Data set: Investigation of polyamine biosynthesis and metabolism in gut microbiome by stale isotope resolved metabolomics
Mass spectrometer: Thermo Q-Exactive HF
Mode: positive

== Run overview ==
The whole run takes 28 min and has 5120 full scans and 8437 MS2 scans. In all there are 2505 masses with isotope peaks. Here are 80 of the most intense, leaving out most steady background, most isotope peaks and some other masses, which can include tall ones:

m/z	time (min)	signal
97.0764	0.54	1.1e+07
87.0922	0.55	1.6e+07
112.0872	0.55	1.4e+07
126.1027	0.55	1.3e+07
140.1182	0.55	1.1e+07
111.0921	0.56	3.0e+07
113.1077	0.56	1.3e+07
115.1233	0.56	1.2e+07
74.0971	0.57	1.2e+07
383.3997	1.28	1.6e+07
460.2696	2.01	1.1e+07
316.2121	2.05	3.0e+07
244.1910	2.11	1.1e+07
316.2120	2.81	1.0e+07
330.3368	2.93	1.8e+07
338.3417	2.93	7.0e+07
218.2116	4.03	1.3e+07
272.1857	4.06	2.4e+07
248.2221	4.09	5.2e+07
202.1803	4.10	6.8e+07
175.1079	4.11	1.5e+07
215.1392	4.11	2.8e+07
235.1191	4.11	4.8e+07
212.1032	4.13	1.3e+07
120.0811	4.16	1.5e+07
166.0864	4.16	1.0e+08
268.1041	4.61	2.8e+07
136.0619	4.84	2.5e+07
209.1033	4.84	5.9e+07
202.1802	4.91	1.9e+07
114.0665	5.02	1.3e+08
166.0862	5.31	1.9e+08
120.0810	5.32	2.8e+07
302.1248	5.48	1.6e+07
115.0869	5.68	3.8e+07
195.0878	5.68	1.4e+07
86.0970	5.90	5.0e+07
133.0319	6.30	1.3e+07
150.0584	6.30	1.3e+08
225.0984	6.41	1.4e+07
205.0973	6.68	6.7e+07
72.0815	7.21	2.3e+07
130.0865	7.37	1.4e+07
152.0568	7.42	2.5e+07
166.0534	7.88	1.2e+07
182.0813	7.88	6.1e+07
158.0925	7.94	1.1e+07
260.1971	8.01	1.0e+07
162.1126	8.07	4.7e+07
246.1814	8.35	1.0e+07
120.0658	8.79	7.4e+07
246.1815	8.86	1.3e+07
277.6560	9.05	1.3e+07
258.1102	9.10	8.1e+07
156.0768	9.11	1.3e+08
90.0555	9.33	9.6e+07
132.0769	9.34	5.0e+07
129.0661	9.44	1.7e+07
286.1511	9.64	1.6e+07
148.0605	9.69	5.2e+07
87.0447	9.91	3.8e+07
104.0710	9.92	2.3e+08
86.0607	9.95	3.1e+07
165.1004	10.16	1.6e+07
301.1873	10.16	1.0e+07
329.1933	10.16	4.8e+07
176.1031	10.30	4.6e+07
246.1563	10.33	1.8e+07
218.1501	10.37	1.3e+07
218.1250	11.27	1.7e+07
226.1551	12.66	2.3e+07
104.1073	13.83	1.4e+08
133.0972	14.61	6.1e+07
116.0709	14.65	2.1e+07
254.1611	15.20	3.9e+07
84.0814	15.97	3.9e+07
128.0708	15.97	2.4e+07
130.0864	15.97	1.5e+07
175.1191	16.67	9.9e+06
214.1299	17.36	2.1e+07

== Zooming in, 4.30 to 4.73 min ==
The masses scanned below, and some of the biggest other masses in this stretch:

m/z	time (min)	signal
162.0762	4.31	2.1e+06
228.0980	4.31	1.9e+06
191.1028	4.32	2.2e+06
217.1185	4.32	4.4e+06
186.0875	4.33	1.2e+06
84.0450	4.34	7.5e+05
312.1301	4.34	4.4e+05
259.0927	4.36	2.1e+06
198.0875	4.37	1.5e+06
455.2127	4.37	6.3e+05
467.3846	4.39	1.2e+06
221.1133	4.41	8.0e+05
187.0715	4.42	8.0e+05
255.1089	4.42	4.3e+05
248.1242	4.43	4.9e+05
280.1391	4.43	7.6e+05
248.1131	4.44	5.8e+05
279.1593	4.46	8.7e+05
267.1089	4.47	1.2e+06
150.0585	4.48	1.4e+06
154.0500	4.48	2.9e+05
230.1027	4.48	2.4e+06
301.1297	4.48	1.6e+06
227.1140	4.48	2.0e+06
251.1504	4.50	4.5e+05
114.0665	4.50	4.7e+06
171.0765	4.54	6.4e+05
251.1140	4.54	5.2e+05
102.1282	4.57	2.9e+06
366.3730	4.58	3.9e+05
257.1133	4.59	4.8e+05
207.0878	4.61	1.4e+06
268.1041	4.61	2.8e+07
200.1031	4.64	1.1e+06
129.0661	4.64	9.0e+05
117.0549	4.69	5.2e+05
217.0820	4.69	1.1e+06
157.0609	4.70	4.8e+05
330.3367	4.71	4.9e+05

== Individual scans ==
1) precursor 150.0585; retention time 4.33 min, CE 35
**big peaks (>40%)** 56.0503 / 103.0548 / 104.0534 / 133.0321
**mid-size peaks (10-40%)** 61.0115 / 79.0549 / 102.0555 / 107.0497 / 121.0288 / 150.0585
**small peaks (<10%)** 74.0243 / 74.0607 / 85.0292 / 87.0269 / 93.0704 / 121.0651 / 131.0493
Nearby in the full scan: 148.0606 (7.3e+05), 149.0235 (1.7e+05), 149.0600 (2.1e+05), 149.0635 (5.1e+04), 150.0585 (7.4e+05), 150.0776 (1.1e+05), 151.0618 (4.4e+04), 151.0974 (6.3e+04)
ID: [M+H]+ of C5H11NO2S, probably Methionine, CSCCC(N)C(=O)O. Confidence 0.83.
Structure candidates for C5H11NO2S [M+H]+, most likely first: Methionine, CSCCC(N)C(=O)O, p=0.83 | none of these, p=0.17
Peaks: 56.0503 C3H6N+ loss of C2H6O2S | 61.0115 C2H5S+ loss of C3H7NO2 | 74.0243 C2H4NO2+ loss of C3H8S | 74.0607 C3H8NO+ loss of C2H4OS | 85.0292 C4H5O2+ | 87.0269 C4H7S+ loss of CH5NO2 | 102.0555 C4H8NO2+ loss of CH4S | 104.0534 C4H10NS+ loss of CH2O2 | 133.0321 C5H9O2S+ loss of NH3 | 150.0585 C5H12NO2S+ precursor

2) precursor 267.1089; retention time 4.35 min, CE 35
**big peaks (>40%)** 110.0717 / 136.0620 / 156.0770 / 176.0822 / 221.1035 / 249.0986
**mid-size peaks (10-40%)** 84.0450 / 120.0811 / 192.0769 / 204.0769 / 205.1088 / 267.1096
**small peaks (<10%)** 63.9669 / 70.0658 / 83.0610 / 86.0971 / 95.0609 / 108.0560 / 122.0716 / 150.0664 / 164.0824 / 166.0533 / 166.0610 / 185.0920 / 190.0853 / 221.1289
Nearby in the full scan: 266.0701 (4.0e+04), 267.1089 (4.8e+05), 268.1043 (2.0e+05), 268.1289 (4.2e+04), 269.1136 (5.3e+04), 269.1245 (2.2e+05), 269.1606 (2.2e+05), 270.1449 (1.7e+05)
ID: Ion formula C11H15N4O4+; adduct and structure open. Confidence 0.92. Class: Carboxylic acids and derivatives.
Peaks: 70.0658 C4H8N+ | 83.0610 C4H7N2+ | 84.0450 C4H6NO+ | 86.0971 C5H12N+ | 95.0609 C5H7N2+ | 108.0560 C5H6N3+ | 110.0717 C5H8N3+ | 120.0811 C8H10N+ | 122.0716 C6H8N3+ | 150.0664 C7H8N3O+ | 156.0770 C6H10N3O2+ | 164.0824 C8H10N3O+ | 166.0610 C7H8N3O2+ | 176.0822 C9H10N3O+ loss of C2H5NO3 | 185.0920 C8H13N2O3+ loss of C3H2N2O | 192.0769 C9H10N3O2+ loss of C2H5NO2 | 204.0769 C10H10N3O2+ loss of CH5NO2 | 205.1088 C10H13N4O+ loss of CH2O3 | 221.1035 C10H13N4O2+ loss of CH2O2 | 249.0986 C11H13N4O3+ loss of H2O | 267.1096 C11H15N4O4+ precursor

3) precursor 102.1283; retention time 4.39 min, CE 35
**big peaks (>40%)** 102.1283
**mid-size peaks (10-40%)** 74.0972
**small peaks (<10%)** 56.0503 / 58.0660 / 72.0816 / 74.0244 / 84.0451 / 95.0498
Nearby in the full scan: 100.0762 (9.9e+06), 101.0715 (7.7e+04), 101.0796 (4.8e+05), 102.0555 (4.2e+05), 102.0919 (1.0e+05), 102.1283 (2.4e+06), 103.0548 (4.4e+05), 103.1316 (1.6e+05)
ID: C6H16N+; most likely C6H15N as [M+H]+. No structure assigned. Confidence 0.93. Class: Organonitrogen compounds.
Structure candidates for C6H15N [M+H]+, most likely first: Triethylamine, CCN(CC)CC, p=0.55 | none of these, p=0.45
Peaks: 58.0660 C3H8N+ loss of C3H8 | 72.0816 C4H10N+ loss of C2H6 | 74.0972 C4H12N+ loss of C2H4 | 102.1283 C6H16N+ precursor

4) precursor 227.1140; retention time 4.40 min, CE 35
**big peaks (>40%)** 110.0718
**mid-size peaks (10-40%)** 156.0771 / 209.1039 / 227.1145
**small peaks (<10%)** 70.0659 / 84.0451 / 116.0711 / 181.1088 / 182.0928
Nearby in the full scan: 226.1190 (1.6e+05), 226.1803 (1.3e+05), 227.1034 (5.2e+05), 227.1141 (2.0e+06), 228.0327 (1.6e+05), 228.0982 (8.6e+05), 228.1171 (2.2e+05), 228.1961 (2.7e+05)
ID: C9H15N4O3+; most likely C9H14N4O3 as [M+H]+. No structure assigned. Confidence 0.97.
Structure candidates for C9H14N4O3 [M+H]+, most likely first: Alanylhistidine, CC(N)C(=O)NC(Cc1cnc[nH]1)C(=O)O, p=0.26 | CC(NC(=O)C(N)Cc1cnc[nH]1)C(=O)O, p=0.04 | Carnosine, NCCC(=O)NC(Cc1cnc[nH]1)C(=O)O, p=0.03 | none of these, p=0.67
Peaks: 70.0659 C4H8N+ | 84.0451 C4H6NO+ | 110.0718 C5H8N3+ | 116.0711 C5H10NO2+ | 156.0771 C6H10N3O2+ loss of C3H5NO | 181.1088 C8H13N4O+ loss of CH2O2 | 182.0928 C8H12N3O2+ loss of CH3NO | 209.1039 C9H13N4O2+ loss of H2O | 227.1145 C9H15N4O3+ precursor

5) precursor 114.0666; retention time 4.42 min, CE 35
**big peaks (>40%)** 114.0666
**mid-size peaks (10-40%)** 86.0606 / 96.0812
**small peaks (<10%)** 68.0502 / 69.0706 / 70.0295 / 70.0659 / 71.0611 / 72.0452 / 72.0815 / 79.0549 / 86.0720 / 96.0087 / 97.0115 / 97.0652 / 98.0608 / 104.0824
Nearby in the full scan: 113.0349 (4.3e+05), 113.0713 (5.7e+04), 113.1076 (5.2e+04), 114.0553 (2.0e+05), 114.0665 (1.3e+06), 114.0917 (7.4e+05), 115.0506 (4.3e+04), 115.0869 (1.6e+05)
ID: Ion formula C4H8N3O+; adduct and structure open.

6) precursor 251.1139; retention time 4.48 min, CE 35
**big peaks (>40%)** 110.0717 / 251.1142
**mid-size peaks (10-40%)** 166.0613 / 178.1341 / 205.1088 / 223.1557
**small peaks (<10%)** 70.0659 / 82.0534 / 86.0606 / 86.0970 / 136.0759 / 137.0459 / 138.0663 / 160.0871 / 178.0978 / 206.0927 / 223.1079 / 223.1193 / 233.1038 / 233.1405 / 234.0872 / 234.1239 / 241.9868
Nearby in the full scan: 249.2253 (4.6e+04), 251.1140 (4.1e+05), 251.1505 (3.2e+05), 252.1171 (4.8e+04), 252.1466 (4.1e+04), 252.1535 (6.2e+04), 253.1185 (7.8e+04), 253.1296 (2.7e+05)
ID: C11H15N4O3+; most likely C11H14N4O3 as [M+H]+. No structure assigned. Confidence 0.81. Class: Carboxylic acids and derivatives.
Peaks: 70.0659 C4H8N+ | 86.0606 C4H8NO+ | 86.0970 C5H12N+ | 110.0717 C5H8N3+ | 136.0759 C8H10NO+ | 137.0459 C5H5N4O+ | 138.0663 C6H8N3O+ | 160.0871 C9H10N3+ loss of C2H5NO3 | 166.0613 C7H8N3O2+ loss of C4H7NO | 178.0978 C9H12N3O+ loss of C2H3NO2 | 205.1088 C10H13N4O+ loss of CH2O2 | 206.0927 C10H12N3O2+ loss of CH3NO | 223.1193 C10H15N4O2+ loss of CO | 233.1038 C11H13N4O2+ loss of H2O | 251.1142 C11H15N4O3+ precursor

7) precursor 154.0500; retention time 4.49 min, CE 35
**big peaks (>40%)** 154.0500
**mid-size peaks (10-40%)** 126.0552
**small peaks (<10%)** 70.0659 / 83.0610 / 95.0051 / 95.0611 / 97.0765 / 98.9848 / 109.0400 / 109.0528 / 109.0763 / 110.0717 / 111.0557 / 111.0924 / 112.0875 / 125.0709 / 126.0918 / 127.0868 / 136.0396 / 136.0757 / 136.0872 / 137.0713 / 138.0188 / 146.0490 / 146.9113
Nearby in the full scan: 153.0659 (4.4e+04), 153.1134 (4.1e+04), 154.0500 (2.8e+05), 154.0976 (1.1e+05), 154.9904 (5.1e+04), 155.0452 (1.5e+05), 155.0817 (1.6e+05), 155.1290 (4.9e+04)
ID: Ion formula probably C7H8NO3+.

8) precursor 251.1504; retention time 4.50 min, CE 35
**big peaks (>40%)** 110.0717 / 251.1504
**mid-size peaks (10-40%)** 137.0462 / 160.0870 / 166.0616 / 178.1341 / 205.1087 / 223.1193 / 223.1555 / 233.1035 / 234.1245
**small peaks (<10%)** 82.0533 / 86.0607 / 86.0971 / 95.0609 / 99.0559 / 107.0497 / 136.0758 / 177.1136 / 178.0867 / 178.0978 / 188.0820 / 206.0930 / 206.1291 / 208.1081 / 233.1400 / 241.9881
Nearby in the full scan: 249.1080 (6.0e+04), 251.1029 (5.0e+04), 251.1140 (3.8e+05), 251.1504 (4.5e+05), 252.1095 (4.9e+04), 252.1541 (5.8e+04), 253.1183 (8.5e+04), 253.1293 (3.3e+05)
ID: Ion formula C12H19N4O2+; adduct and structure open. Confidence 0.99. Class: Carboxylic acids and derivatives.
Peaks: 86.0607 C4H8NO+ | 86.0971 C5H12N+ | 95.0609 C5H7N2+ | 99.0559 C4H7N2O+ | 107.0497 C7H7O+ | 110.0717 C5H8N3+ | 136.0758 C8H10NO+ | 137.0462 C5H5N4O+ | 160.0870 C9H10N3+ loss of C3H9NO2 | 166.0616 C7H8N3O2+ loss of C5H11N | 178.0867 C10H12NO2+ loss of C2H7N3 | 178.0978 C9H12N3O+ loss of C3H7NO | 178.1341 C10H16N3+ loss of C2H3NO2 | 188.0820 C10H10N3O+ | 205.1087 C10H13N4O+ loss of C2H6O | 206.0930 C10H12N3O2+ loss of C2H7N | 206.1291 C11H16N3O+ loss of CH3NO | 208.1081 C10H14N3O2+ loss of C2H5N | 223.1193 C10H15N4O2+ loss of C2H4 | 223.1555 C11H19N4O+ loss of CO | 233.1400 C12H17N4O+ loss of H2O | 234.1245 C12H16N3O2+ loss of NH3 | 251.1504 C12H19N4O2+ precursor

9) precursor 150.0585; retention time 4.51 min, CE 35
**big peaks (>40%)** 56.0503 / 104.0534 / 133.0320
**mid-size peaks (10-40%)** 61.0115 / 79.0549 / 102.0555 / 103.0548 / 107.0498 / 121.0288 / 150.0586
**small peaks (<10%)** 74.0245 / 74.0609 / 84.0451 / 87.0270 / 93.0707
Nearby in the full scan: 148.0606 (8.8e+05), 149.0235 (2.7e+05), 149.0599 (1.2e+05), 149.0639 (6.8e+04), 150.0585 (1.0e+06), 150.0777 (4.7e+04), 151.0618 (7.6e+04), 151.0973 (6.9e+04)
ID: Neutral formula C5H11NO2S ([M+H]+); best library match Methionine, SMILES CSCCC(N)C(=O)O. A positional isomer or stereoisomer could give the same spectrum. (Carboxylic acids and derivatives).
Peaks: 56.0503 C3H6N+ loss of C2H6O2S | 61.0115 C2H5S+ loss of C3H7NO2 | 74.0245 C2H4NO2+ loss of C3H8S | 74.0609 C3H8NO+ loss of C2H4OS | 84.0451 C4H6NO+ | 87.0270 C4H7S+ loss of CH5NO2 | 102.0555 C4H8NO2+ loss of CH4S | 104.0534 C4H10NS+ loss of CH2O2 | 133.0320 C5H9O2S+ loss of NH3 | 150.0586 C5H12NO2S+ precursor

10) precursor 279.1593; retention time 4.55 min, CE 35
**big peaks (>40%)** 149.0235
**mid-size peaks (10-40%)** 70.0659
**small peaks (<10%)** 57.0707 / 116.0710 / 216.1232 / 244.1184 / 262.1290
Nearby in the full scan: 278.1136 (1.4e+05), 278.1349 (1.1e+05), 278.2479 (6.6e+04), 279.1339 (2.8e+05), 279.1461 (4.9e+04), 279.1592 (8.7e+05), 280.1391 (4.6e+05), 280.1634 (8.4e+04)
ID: Small ions: 149.0235 C8H5O3+, 70.0659 C4H8N+. Possible markers: 149.0235 (phthalate), 70.0659 (proline immonium).

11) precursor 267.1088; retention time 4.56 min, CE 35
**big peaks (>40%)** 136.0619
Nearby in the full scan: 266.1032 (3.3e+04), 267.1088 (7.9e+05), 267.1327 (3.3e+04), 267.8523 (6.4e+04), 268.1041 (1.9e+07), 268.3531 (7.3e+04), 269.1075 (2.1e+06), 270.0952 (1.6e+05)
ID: Ion formula probably C11H15N4O4+. Another ion of the same compound would help confirm this. Confidence 0.66.
Peaks: 136.0619 C4H10NO4+

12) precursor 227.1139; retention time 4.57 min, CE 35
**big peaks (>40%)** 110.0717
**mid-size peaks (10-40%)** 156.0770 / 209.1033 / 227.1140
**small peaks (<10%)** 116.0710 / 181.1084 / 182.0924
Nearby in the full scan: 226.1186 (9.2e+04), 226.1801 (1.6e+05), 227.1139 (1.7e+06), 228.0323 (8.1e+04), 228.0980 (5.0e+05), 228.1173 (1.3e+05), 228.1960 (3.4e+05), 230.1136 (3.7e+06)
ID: C9H15N4O3+; most likely C9H14N4O3 as [M+H]+. No structure assigned. Confidence 0.98. Class: Carboxylic acids and derivatives.
Structure candidates for C9H14N4O3 [M+H]+, most likely first: Alanylhistidine, CC(N)C(=O)NC(Cc1cnc[nH]1)C(=O)O, p=0.26 | CC(NC(=O)C(N)Cc1cnc[nH]1)C(=O)O, p=0.04 | Carnosine, NCCC(=O)NC(Cc1cnc[nH]1)C(=O)O, p=0.03 | none of these, p=0.67
Peaks: 110.0717 C5H8N3+ | 116.0710 C5H10NO2+ | 156.0770 C6H10N3O2+ loss of C3H5NO | 181.1084 C8H13N4O+ loss of CH2O2 | 182.0924 C8H12N3O2+ loss of CH3NO | 209.1033 C9H13N4O2+ loss of H2O | 227.1140 C9H15N4O3+ precursor

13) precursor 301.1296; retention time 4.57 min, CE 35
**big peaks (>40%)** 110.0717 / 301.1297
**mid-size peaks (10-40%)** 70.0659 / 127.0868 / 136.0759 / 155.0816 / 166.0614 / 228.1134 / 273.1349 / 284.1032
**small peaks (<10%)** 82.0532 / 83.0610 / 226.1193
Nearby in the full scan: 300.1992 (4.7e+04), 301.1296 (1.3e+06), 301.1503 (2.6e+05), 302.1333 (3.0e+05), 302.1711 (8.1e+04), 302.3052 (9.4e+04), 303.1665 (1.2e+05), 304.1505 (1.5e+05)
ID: Ion formula C15H17N4O3+; adduct and structure open. Confidence 0.97. Class: Carboxylic acids and derivatives.
Structure candidates, most likely first: YH dipeptide, NC(Cc1ccc(O)cc1)C(=O)NC(Cc1cnc[nH]1)C(=O)O as [M+H-H2O]+, p=0.24 | histidyltyrosine, NC(Cc1cnc[nH]1)C(=O)NC(Cc1ccc(O)cc1)C(=O)O as [M+H-H2O]+, p=0.05 | O=C1NC(Cc2cnc[nH]2)C(=O)NC1Cc1ccc(O)cc1 as [M+H]+ (in silico), p=0.03 | none of these, p=0.68
Peaks: 70.0659 C4H8N+ | 83.0610 C4H7N2+ | 110.0717 C5H8N3+ | 127.0868 C6H11N2O+ | 136.0759 C8H10NO+ | 155.0816 C7H11N2O2+ | 166.0614 C7H8N3O2+ | 228.1134 C13H14N3O+ loss of C2H3NO2 | 273.1349 C14H17N4O2+ loss of CO | 284.1032 C15H14N3O3+ loss of NH3 | 301.1297 C15H17N4O3+ precursor

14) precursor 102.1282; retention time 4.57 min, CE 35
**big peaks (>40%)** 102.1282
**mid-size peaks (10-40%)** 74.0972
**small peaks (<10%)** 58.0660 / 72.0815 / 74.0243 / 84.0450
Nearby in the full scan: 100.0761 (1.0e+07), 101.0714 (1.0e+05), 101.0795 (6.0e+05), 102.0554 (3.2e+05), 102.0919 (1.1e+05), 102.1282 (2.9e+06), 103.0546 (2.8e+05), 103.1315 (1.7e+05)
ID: [M+H]+ of C6H15N; best candidate, uncertain: Triethylamine, CCN(CC)CC. Confidence 0.53. Class: Organonitrogen compounds.
Structure candidates for C6H15N [M+H]+, most likely first: Triethylamine, CCN(CC)CC, p=0.53 | none of these, p=0.47
Peaks: 58.0660 C3H8N+ loss of C3H8 | 72.0815 C4H10N+ loss of C2H6 | 74.0972 C4H12N+ loss of C2H4 | 102.1282 C6H16N+ precursor

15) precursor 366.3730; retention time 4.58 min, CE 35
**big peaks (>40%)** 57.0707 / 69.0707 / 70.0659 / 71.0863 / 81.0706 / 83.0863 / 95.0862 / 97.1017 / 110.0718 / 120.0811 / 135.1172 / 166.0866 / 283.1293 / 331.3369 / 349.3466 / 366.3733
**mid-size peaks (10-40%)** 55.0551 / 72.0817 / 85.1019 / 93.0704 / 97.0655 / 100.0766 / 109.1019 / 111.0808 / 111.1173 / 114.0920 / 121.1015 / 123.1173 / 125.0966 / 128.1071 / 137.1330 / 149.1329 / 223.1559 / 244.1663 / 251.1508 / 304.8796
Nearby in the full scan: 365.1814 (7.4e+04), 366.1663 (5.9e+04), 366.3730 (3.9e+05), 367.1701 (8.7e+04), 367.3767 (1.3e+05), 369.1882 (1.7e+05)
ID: Ion formula C24H48NO+; adduct and structure open. Confidence 0.95.
Peaks: 55.0551 C4H7+ | 57.0707 C4H9+ | 69.0707 C5H9+ | 70.0659 C4H8N+ | 71.0863 C5H11+ | 72.0817 C4H10N+ | 81.0706 C6H9+ | 83.0863 C6H11+ | 85.1019 C6H13+ | 93.0704 C7H9+ | 95.0862 C7H11+ | 97.0655 C6H9O+ | 97.1017 C7H13+ | 100.0766 C5H10NO+ | 109.1019 C8H13+ | 111.0808 C7H11O+ | 111.1173 C8H15+ | 114.0920 C6H12NO+ | 121.1015 C9H13+ | 123.1173 C9H15+ | 125.0966 C8H13O+ | 128.1071 C7H14NO+ | 135.1172 C10H15+ | 137.1330 C10H17+ | 149.1329 C11H17+ | 331.3369 C24H43+ loss of H2O + NH3 | 366.3733 C24H48NO+ precursor

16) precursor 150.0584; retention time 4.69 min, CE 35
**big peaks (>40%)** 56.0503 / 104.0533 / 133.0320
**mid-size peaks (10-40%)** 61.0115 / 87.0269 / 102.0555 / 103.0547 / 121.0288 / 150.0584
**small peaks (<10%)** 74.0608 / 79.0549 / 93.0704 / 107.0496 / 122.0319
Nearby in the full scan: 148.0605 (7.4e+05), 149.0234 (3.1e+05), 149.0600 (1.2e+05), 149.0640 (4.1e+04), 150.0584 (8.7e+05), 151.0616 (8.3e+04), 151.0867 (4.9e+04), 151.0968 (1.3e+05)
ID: Methionine, C5H11NO2S, [M+H]+, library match (level 2). SMILES O=C(O)C(N)CCSC.
Peaks: 56.0503 C3H6N+ loss of C2H6O2S | 61.0115 C2H5S+ loss of C3H7NO2 | 74.0608 C3H8NO+ loss of C2H4OS | 87.0269 C4H7S+ loss of CH5NO2 | 102.0555 C4H8NO2+ loss of CH4S | 104.0533 C4H10NS+ loss of CH2O2 | 133.0320 C5H9O2S+ loss of NH3 | 150.0584 C5H12NO2S+ precursor

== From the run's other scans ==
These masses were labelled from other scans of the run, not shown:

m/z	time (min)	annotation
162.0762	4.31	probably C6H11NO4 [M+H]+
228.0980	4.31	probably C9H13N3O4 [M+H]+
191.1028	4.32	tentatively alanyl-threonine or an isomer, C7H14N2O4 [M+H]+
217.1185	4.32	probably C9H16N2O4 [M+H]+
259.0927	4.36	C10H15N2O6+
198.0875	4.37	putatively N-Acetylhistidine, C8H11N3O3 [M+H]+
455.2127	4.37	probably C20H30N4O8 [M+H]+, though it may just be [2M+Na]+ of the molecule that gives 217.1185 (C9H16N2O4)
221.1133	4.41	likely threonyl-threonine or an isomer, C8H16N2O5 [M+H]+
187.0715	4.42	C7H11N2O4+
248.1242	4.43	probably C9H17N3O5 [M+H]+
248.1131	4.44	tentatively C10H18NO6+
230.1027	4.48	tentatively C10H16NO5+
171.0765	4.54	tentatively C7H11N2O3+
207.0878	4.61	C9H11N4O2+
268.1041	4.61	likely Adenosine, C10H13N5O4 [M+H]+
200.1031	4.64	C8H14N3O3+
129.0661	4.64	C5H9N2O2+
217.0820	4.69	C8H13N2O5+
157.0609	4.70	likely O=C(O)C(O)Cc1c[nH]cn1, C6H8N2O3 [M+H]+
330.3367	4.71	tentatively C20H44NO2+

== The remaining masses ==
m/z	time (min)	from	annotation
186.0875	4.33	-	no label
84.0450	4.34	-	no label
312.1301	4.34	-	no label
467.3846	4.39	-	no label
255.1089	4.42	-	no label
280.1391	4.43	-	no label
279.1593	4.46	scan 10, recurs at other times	no label (perhaps background, or a peak's tail)
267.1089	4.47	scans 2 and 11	C11H15N4O4+
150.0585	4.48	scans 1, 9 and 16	likely Methionine, C5H11NO2S [M+H]+
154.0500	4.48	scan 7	tentatively C7H8NO3+
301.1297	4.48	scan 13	C15H17N4O3+
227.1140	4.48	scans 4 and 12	probably C9H14N4O3 [M+H]+
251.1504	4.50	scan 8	C12H19N4O2+
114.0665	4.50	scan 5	probably C4H8N3O+
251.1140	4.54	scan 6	probably C11H14N4O3 [M+H]+
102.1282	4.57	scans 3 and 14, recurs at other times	tentatively Triethylamine, C6H15N [M+H]+, usually a lab contaminant (perhaps background, or a peak's tail)
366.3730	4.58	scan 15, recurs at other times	C24H48NO+ (perhaps background, or a peak's tail)
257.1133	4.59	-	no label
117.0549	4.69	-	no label